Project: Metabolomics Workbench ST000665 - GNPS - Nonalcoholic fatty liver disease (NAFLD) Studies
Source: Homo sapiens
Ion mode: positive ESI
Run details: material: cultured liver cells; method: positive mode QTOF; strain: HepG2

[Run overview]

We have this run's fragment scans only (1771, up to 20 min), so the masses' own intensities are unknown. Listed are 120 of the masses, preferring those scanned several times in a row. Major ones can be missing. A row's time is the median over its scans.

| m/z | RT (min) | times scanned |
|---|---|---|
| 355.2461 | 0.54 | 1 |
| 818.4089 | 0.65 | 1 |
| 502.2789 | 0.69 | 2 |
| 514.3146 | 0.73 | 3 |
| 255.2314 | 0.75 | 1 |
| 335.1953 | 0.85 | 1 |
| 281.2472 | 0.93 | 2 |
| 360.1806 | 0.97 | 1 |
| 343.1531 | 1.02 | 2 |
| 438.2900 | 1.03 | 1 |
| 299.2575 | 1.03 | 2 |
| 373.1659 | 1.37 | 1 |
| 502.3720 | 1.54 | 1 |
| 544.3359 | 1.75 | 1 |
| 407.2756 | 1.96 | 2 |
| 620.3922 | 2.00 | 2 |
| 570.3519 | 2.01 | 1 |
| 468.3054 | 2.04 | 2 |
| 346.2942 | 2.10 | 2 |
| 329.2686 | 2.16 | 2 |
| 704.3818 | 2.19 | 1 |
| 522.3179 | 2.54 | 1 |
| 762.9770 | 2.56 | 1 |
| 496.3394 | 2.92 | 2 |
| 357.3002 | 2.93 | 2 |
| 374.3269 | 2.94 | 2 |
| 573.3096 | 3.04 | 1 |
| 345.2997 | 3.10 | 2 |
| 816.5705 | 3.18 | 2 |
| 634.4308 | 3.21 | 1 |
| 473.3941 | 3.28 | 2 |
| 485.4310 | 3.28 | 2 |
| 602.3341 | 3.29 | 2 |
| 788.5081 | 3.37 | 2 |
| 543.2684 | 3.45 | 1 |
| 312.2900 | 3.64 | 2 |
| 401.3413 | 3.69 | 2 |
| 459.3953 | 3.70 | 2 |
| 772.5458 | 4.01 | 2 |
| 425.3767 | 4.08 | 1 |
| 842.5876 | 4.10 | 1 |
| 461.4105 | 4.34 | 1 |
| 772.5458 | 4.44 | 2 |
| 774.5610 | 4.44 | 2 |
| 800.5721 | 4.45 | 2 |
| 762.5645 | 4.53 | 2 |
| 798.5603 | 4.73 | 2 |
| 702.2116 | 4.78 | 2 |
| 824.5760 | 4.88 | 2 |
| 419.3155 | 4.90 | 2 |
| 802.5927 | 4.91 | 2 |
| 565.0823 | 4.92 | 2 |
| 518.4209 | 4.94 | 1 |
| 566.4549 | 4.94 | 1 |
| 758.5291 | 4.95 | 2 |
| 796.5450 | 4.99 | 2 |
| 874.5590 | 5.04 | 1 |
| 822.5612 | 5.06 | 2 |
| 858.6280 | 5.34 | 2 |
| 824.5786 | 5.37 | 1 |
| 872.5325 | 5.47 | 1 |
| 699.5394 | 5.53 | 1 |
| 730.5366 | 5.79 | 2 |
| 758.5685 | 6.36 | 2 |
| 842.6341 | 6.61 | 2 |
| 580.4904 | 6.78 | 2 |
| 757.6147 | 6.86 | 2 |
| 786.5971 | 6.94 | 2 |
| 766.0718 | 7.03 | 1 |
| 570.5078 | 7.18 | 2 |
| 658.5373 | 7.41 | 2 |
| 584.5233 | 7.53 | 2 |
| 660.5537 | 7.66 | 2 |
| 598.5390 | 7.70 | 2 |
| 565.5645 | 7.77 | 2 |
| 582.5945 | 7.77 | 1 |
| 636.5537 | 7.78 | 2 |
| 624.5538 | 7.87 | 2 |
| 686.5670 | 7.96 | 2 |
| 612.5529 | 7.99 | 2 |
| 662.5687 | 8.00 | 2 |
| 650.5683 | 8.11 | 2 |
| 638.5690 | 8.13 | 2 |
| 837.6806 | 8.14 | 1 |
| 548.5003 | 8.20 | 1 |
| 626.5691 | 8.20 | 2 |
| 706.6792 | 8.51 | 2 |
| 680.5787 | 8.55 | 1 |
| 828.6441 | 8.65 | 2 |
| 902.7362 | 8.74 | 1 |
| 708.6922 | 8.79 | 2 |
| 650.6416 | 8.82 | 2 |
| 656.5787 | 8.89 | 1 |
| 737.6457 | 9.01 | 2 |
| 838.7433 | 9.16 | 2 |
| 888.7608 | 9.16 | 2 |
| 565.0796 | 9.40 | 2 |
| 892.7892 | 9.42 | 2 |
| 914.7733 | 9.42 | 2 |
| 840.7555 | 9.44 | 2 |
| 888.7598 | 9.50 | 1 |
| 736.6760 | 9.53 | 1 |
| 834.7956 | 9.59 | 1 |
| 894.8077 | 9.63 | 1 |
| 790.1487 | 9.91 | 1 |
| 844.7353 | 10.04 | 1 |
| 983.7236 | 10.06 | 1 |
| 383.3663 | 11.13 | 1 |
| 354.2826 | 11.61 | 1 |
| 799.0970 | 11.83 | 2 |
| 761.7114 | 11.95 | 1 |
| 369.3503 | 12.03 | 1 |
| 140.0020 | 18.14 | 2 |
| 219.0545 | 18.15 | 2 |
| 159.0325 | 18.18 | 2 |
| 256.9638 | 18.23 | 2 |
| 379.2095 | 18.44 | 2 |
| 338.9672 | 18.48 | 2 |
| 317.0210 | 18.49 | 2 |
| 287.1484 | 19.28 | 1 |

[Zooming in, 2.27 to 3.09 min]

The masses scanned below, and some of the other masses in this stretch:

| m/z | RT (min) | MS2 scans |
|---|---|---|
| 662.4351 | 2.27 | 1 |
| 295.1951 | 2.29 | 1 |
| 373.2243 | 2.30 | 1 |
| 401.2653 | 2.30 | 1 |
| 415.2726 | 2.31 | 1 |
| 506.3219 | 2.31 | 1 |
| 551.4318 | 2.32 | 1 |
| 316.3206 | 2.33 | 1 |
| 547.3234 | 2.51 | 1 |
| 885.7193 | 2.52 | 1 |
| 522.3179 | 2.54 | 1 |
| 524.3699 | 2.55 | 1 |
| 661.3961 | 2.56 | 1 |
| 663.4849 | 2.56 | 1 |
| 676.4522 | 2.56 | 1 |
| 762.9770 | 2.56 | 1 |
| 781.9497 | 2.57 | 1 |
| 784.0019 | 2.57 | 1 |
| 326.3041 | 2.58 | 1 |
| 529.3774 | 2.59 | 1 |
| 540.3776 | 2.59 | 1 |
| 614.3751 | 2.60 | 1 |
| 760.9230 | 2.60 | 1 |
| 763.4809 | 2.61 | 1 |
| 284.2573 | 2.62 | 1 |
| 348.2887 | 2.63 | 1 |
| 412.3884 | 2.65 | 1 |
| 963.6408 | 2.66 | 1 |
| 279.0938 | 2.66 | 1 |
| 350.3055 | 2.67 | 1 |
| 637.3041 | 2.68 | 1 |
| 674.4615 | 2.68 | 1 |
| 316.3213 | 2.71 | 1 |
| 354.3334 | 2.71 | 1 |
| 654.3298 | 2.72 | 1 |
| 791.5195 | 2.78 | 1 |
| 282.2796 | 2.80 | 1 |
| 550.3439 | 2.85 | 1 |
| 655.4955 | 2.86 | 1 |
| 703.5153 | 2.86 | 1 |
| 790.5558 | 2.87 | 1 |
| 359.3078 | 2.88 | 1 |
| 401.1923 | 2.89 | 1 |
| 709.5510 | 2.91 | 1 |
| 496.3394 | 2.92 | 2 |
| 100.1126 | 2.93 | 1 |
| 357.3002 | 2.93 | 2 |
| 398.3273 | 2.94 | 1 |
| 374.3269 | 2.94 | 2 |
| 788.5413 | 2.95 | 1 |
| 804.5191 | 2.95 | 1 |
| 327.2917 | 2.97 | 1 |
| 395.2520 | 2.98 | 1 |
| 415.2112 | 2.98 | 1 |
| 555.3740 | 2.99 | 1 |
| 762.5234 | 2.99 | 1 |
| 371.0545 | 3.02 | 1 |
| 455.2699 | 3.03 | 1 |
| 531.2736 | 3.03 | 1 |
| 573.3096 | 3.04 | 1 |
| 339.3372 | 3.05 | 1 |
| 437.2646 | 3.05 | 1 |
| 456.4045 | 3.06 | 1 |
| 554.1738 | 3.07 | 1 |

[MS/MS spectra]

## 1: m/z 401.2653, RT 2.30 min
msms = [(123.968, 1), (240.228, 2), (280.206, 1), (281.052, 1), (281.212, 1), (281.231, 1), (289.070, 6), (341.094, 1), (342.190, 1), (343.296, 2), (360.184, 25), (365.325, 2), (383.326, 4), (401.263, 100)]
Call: Ion formula probably C23H38NaO4+. This ion alone may not settle the call.

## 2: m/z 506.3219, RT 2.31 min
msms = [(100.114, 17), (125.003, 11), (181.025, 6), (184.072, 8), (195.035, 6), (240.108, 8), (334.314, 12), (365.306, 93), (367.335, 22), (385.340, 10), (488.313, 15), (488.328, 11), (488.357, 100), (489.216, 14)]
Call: Ion formula probably C25H49NO7P+.

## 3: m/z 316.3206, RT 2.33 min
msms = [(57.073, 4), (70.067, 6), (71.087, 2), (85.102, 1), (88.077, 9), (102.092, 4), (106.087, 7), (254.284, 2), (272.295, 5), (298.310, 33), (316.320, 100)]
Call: Ion formula C19H42NO2+; adduct and structure open.
Peak formulas, by exact mass:
  316.320 = precursor
  298.310 = C19H40NO+ (H2O lost)
  272.295 = C17H38NO+ (C2H4O lost)
  254.284 = C17H36N+ (C2H6O2 lost)

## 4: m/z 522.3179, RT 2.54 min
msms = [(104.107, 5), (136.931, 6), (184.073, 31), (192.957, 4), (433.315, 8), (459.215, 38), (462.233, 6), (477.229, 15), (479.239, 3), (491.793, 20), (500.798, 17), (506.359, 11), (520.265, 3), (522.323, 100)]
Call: Ion formula probably C25H49NO8P+.

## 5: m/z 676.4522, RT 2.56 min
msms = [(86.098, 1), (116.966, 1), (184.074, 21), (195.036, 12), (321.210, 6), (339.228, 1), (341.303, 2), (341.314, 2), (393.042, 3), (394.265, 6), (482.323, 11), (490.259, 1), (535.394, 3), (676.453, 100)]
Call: Ion formula probably C35H67NO9P+.
Peak formulas, by exact mass:
  676.453 = precursor
  535.394 = C32H56O4P+
  490.259 = C23H41NO8P+
  482.323 = C23H49NO7P+
  341.303 = C21H41O3+
  339.228 = C16H36O5P+
  184.074 = C5H15NO4P+
  86.098 = C5H12N+

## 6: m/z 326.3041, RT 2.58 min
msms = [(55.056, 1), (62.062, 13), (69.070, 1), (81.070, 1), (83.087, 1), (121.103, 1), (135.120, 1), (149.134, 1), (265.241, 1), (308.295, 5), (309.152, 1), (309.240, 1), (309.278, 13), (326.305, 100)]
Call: Ion formula C20H40NO2+; adduct and structure open. Class: Organonitrogen compounds.
Peak formulas, by exact mass:
  326.305 = precursor
  309.278 = C20H37O2+ (NH3 lost)
  308.295 = C20H38NO+ (H2O lost)
  149.134 = C11H17+
  81.070 = C6H9+
  69.070 = C5H9+
  55.056 = C4H7+

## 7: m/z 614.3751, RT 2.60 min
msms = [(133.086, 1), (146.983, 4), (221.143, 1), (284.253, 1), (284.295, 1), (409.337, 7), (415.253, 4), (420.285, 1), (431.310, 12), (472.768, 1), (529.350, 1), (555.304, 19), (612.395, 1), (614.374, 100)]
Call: Formula candidates: C30H58NNaO8P+ 0.09. Precursor loses C3H9N to 555.304.

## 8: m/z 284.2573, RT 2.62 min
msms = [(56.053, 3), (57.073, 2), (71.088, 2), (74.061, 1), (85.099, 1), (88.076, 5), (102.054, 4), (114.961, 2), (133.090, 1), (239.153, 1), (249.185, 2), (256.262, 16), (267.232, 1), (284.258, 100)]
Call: Ion formula probably C17H34NO2+. A better scan would help confirm this.
Peak formulas, by exact mass:
  284.258 = precursor
  267.232 = C17H31O2+ (NH3 lost)
  256.262 = C16H34NO+ (CO lost)
  102.054 = C4H8NO2+
  88.076 = C4H10NO+
  74.061 = C3H8NO+

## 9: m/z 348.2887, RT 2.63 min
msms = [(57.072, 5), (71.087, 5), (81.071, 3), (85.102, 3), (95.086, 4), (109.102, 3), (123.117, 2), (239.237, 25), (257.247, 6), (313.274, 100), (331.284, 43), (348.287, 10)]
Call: Ion formula probably C20H39NNaO2+. This ion alone may not settle the call.
Peak formulas, by exact mass:
  348.287 = precursor
  257.247 = C16H33O2+ (C4H6NNa lost)
  239.237 = C16H31O+
  95.086 = C7H11+

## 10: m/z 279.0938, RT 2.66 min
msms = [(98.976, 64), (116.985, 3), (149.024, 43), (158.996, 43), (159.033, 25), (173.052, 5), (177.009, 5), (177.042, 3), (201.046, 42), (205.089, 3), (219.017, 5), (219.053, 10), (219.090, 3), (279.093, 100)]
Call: Ion formula C18H16OP+; adduct and structure open. Some main peaks are unassigned, so the spectrum may be mixed.

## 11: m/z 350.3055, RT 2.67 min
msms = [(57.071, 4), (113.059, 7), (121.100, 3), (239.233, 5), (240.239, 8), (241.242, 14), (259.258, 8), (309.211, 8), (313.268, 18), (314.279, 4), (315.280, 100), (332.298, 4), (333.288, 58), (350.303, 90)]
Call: Ion formula probably C22H40NO2+. A better scan would help confirm this. Some main peaks are unassigned, so the spectrum may be mixed.

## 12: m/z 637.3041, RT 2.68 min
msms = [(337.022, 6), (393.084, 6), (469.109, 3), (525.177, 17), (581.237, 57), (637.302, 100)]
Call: Ion formula probably C33H51O8P2+. This ion alone may not settle the call.

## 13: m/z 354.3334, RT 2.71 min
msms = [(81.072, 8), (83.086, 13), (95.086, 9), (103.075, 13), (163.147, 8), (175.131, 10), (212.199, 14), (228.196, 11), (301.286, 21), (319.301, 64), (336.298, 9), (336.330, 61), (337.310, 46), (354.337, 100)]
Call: Precursor loses NH3 to 337.310, H2O + NH3 to 319.301. Fragments with one fitting formula: 95.086 C7H11+, 83.086 C6H11+.

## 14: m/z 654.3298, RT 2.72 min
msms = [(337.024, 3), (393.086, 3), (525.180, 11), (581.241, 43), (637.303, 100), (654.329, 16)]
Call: [M+NH4]+ of C33H50O8P2; best candidate, uncertain: CC(C)(C)c1ccc(OP2(=O)OCC3(CO2)COP(=O)(Oc2ccc(C(C)(C)C)cc2C(C)(C)C)OC3)c(C(C)(C)C)c1. A better scan would help confirm this.
Peak formulas, by exact mass:
  654.329 = precursor
  637.303 = C33H51O8P2+ (NH3 lost)
  581.241 = C29H43O8P2+ (C4H11N lost)
  525.180 = C25H35O8P2+
Candidates for C33H50O8P2 [M+NH4]+, with the chance of each:
  CC(C)(C)c1ccc(OP2(=O)OCC3(CO2)COP(=O)(Oc2ccc(C(C)(C)C)cc2C(C)(C)C)OC3)c(C(C)(C)C)c1, p=57%
  other, p=43%

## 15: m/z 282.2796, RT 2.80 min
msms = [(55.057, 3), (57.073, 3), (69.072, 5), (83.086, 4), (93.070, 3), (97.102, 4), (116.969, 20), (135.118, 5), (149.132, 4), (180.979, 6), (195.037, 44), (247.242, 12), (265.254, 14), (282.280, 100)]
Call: Ion formula C18H36NO+; adduct and structure open.

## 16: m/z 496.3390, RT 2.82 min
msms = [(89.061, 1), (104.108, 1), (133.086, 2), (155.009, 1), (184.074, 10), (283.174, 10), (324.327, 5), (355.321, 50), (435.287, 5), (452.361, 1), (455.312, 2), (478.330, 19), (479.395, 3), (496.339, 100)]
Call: Ion formula C24H51NO7P+; adduct and structure open.
Peak formulas, by exact mass:
  496.339 = precursor
  478.330 = C24H49NO6P+ (H2O lost)
  455.312 = C22H48O7P+ (C2H3N lost)
  435.287 = C22H44O6P+ (C2H7NO lost)
  355.321 = C22H43O3+
  324.327 = C21H42NO+
  184.074 = C5H15NO4P+

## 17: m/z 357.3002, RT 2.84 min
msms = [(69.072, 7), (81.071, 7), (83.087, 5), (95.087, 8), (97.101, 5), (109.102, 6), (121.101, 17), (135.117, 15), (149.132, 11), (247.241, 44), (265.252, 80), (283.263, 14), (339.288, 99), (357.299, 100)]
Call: Lipid MG 18:1 (C21H40O4, [M+H]+), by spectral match. Compound class: monoacylglycerol.
Peak formulas, by exact mass:
  357.299 = precursor
  339.288 = C21H39O3+ (H2O lost)
  283.263 = C18H35O2+ (C3H6O2 lost)
  265.252 = C18H33O+ (C3H8O3 lost)
  247.241 = C18H31+
  149.132 = C11H17+
  135.117 = C10H15+
  121.101 = C9H13+
  109.102 = C8H13+
  97.101 = C7H13+
  95.087 = C7H11+
  81.071 = C6H9+

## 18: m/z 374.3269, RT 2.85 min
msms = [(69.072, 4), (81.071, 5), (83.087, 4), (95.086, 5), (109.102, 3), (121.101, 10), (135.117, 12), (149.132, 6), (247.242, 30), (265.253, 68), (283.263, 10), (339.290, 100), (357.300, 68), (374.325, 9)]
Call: Elutes with scan 17, and together they fit one molecule, C21H40O4, as [M+H]+ there and [M+NH4]+ here. Lipid MG 18:1 (C21H40O4, [M+NH4]+); chains and positions are not fixed.
Peak formulas, by exact mass:
  374.325 = precursor
  357.300 = C21H41O4+ (NH3 lost)
  339.290 = C21H39O3+ (H2O + NH3 lost)
  283.263 = C18H35O2+ (C3H9NO2 lost)
  265.253 = C18H33O+
  247.242 = C18H31+
  149.132 = C11H17+
  135.117 = C10H15+
  121.101 = C9H13+
  95.086 = C7H11+
  83.087 = C6H11+
  81.071 = C6H9+

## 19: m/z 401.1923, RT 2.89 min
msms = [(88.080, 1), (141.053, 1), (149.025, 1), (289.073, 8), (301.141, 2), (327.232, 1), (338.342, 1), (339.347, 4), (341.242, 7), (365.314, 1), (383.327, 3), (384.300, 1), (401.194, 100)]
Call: Ion formula probably C21H30NaO6+. A better scan would help confirm this.

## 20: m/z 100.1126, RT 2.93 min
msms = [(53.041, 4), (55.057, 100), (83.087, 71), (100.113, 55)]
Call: Ion formula C6H14N+; adduct and structure open.

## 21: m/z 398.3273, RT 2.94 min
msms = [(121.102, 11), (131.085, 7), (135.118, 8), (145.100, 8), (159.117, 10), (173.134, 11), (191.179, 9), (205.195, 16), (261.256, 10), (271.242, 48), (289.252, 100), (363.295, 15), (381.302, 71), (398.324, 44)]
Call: Ion C23H44NO4+, likely [M+NH4]+ of C23H40O4; structure open. Class: Glycerolipids.
Peak formulas, by exact mass:
  398.324 = precursor
  381.302 = C23H41O4+ (NH3 lost)
  289.252 = C20H33O+
  271.242 = C20H31+
  205.195 = C15H25+
  191.179 = C14H23+
  173.134 = C13H17+
  159.117 = C12H15+
  135.118 = C10H15+
  131.085 = C10H11+
  121.102 = C9H13+

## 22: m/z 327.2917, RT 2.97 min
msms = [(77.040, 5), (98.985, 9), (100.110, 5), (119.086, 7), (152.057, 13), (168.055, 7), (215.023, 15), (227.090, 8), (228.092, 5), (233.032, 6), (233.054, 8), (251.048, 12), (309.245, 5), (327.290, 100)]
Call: Fragments with one fitting formula: 119.086 C9H11+.

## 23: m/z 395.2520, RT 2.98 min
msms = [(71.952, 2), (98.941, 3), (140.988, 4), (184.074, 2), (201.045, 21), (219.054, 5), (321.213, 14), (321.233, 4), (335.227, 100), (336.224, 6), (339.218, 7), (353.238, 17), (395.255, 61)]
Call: Ion formula probably C21H40KO4+. This ion alone may not settle the call. Some main peaks are unassigned, so the spectrum may be mixed.

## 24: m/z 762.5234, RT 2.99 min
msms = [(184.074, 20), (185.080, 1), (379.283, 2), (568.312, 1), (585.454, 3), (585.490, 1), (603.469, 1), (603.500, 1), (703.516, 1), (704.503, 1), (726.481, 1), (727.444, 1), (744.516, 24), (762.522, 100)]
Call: Ion C40H77NO10P+, likely [M+H]+ of C40H76NO10P; structure open. Class: Glycerophospholipids.
Peak formulas, by exact mass:
  762.522 = precursor
  744.516 = C40H75NO9P+ (H2O lost)
  379.283 = C23H39O4+
  184.074 = C5H15NO4P+

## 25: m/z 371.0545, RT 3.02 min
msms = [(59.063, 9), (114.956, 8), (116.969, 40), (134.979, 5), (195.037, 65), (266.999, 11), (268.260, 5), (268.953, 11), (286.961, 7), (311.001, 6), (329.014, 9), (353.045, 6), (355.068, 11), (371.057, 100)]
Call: Reads as metal adduct ion. A better scan would help confirm this.

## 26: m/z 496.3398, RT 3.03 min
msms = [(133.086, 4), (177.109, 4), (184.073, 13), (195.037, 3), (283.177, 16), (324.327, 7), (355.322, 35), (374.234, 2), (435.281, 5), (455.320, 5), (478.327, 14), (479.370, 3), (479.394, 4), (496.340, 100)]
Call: Ion formula C24H51NO7P+; adduct and structure open. Class: Glycerophospholipids.
Peak formulas, by exact mass:
  496.340 = precursor
  478.327 = C24H49NO6P+ (H2O lost)
  355.322 = C22H43O3+
  324.327 = C21H42NO+
  184.073 = C5H15NO4P+

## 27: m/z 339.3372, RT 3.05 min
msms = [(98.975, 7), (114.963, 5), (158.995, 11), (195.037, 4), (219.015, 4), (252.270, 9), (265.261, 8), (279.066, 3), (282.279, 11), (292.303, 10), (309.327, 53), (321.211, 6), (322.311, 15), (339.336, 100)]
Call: Formula candidates: C21H43N2O+ 0.72. If right, neutral C21H42N2O, [M+H]+. Under C21H43N2O+: fragment formulas: 322.311 C21H40NO+, 309.327 C20H41N2+, 292.303 C20H38N+, 282.279 C18H36NO+, 252.270 C17H34N+. Precursor loses NH3 to 322.311, CH2O to 309.327.

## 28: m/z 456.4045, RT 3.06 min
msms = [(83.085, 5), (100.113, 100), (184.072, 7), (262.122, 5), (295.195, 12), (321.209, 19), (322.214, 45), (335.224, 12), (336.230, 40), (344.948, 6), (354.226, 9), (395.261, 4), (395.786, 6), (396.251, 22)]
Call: Fragments with one fitting formula: 100.113 C6H14N+, 83.085 C6H11+.

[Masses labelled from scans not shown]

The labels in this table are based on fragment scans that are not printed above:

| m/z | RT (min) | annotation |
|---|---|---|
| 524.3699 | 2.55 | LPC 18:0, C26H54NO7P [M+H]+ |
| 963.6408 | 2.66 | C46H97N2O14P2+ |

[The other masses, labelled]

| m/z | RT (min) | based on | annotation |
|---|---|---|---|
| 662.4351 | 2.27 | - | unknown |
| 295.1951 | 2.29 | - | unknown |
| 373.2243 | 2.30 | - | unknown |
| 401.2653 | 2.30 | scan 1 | tentatively C23H38NaO4+ |
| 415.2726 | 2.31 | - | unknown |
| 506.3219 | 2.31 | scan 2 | tentatively C25H49NO7P+ |
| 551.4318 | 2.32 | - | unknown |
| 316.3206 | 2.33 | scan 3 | C19H42NO2+ |
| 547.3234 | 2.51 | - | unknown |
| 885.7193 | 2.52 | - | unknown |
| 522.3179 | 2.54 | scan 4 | tentatively C25H49NO8P+ |
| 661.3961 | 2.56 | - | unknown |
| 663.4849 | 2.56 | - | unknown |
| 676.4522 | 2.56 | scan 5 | tentatively C35H67NO9P+ |
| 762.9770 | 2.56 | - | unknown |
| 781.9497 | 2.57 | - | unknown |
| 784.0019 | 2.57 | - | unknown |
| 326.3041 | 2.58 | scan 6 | C20H40NO2+ |
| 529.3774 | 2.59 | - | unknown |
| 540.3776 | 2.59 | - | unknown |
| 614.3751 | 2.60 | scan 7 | unknown |
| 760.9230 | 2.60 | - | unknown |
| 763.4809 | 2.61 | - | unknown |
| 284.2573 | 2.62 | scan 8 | tentatively C17H34NO2+ |
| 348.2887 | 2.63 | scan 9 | tentatively C20H39NNaO2+ |
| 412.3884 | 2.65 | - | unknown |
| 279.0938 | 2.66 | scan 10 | probably C18H16OP+ (the spectrum may be mixed) |
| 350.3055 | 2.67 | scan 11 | tentatively C22H40NO2+ (the spectrum may be mixed) |
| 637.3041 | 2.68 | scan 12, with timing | probably [M+H]+ of the molecule that gives 654.3298 (C33H50O8P2), usually a lab contaminant |
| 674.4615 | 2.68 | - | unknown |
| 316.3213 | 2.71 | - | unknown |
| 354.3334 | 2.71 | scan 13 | unknown |
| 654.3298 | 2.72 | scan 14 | tentatively CC(C)(C)c1ccc(OP2(=O)OCC3(CO2)COP(=O)(Oc2ccc(C(C)(C)C)cc2C(C)(C)C)OC3)c(C(C)(C)C)c1, C33H50O8P2 [M+NH4]+, usually a lab contaminant |
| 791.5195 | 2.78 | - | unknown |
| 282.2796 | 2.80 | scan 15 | probably C18H36NO+ |
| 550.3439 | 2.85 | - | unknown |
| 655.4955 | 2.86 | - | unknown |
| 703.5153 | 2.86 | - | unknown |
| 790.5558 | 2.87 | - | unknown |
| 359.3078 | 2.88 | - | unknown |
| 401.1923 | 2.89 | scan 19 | tentatively C21H30NaO6+ |
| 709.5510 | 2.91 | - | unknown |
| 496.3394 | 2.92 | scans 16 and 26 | C24H51NO7P+ |
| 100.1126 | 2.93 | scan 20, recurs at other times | probably C6H14N+ (perhaps background, or a peak's tail) |
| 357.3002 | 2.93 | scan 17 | putatively MG 18:1, C21H40O4 [M+H]+ |
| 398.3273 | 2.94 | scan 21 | probably C23H40O4 [M+NH4]+ |
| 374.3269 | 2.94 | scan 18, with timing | probably [M+NH4]+ of the molecule that gives 357.3002 (putatively MG 18:1) |
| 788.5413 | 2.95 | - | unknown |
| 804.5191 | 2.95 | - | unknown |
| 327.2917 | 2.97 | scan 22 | unknown |
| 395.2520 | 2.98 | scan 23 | tentatively C21H40KO4+ (the spectrum may be mixed) |
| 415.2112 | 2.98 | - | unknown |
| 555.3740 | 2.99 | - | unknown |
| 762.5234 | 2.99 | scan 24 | probably C40H76NO10P [M+H]+ |
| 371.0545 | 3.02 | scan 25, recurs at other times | probably a metal adduct ion (perhaps background, or a peak's tail) |
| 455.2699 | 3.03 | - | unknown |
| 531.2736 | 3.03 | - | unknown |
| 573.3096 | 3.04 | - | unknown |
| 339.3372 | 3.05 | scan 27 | unknown |
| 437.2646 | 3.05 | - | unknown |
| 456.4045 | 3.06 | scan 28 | unknown |
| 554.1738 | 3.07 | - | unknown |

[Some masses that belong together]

- At 2.72 min, 2 masses probably come from one molecule, tentatively CC(C)(C)c1ccc(OP2(=O)OCC3(CO2)COP(=O)(Oc2ccc(C(C)(C)C)cc2C(C)(C)C)OC3)c(C(C)(C)C)c1 (C33H50O8P2), usually a lab contaminant: 654.3298 [M+NH4]+ and 637.3041 [M+H]+.
- At 2.93 min, 2 masses probably come from one molecule, putatively MG 18:1 (C21H40O4): 357.3002 [M+H]+ and 374.3269 [M+NH4]+.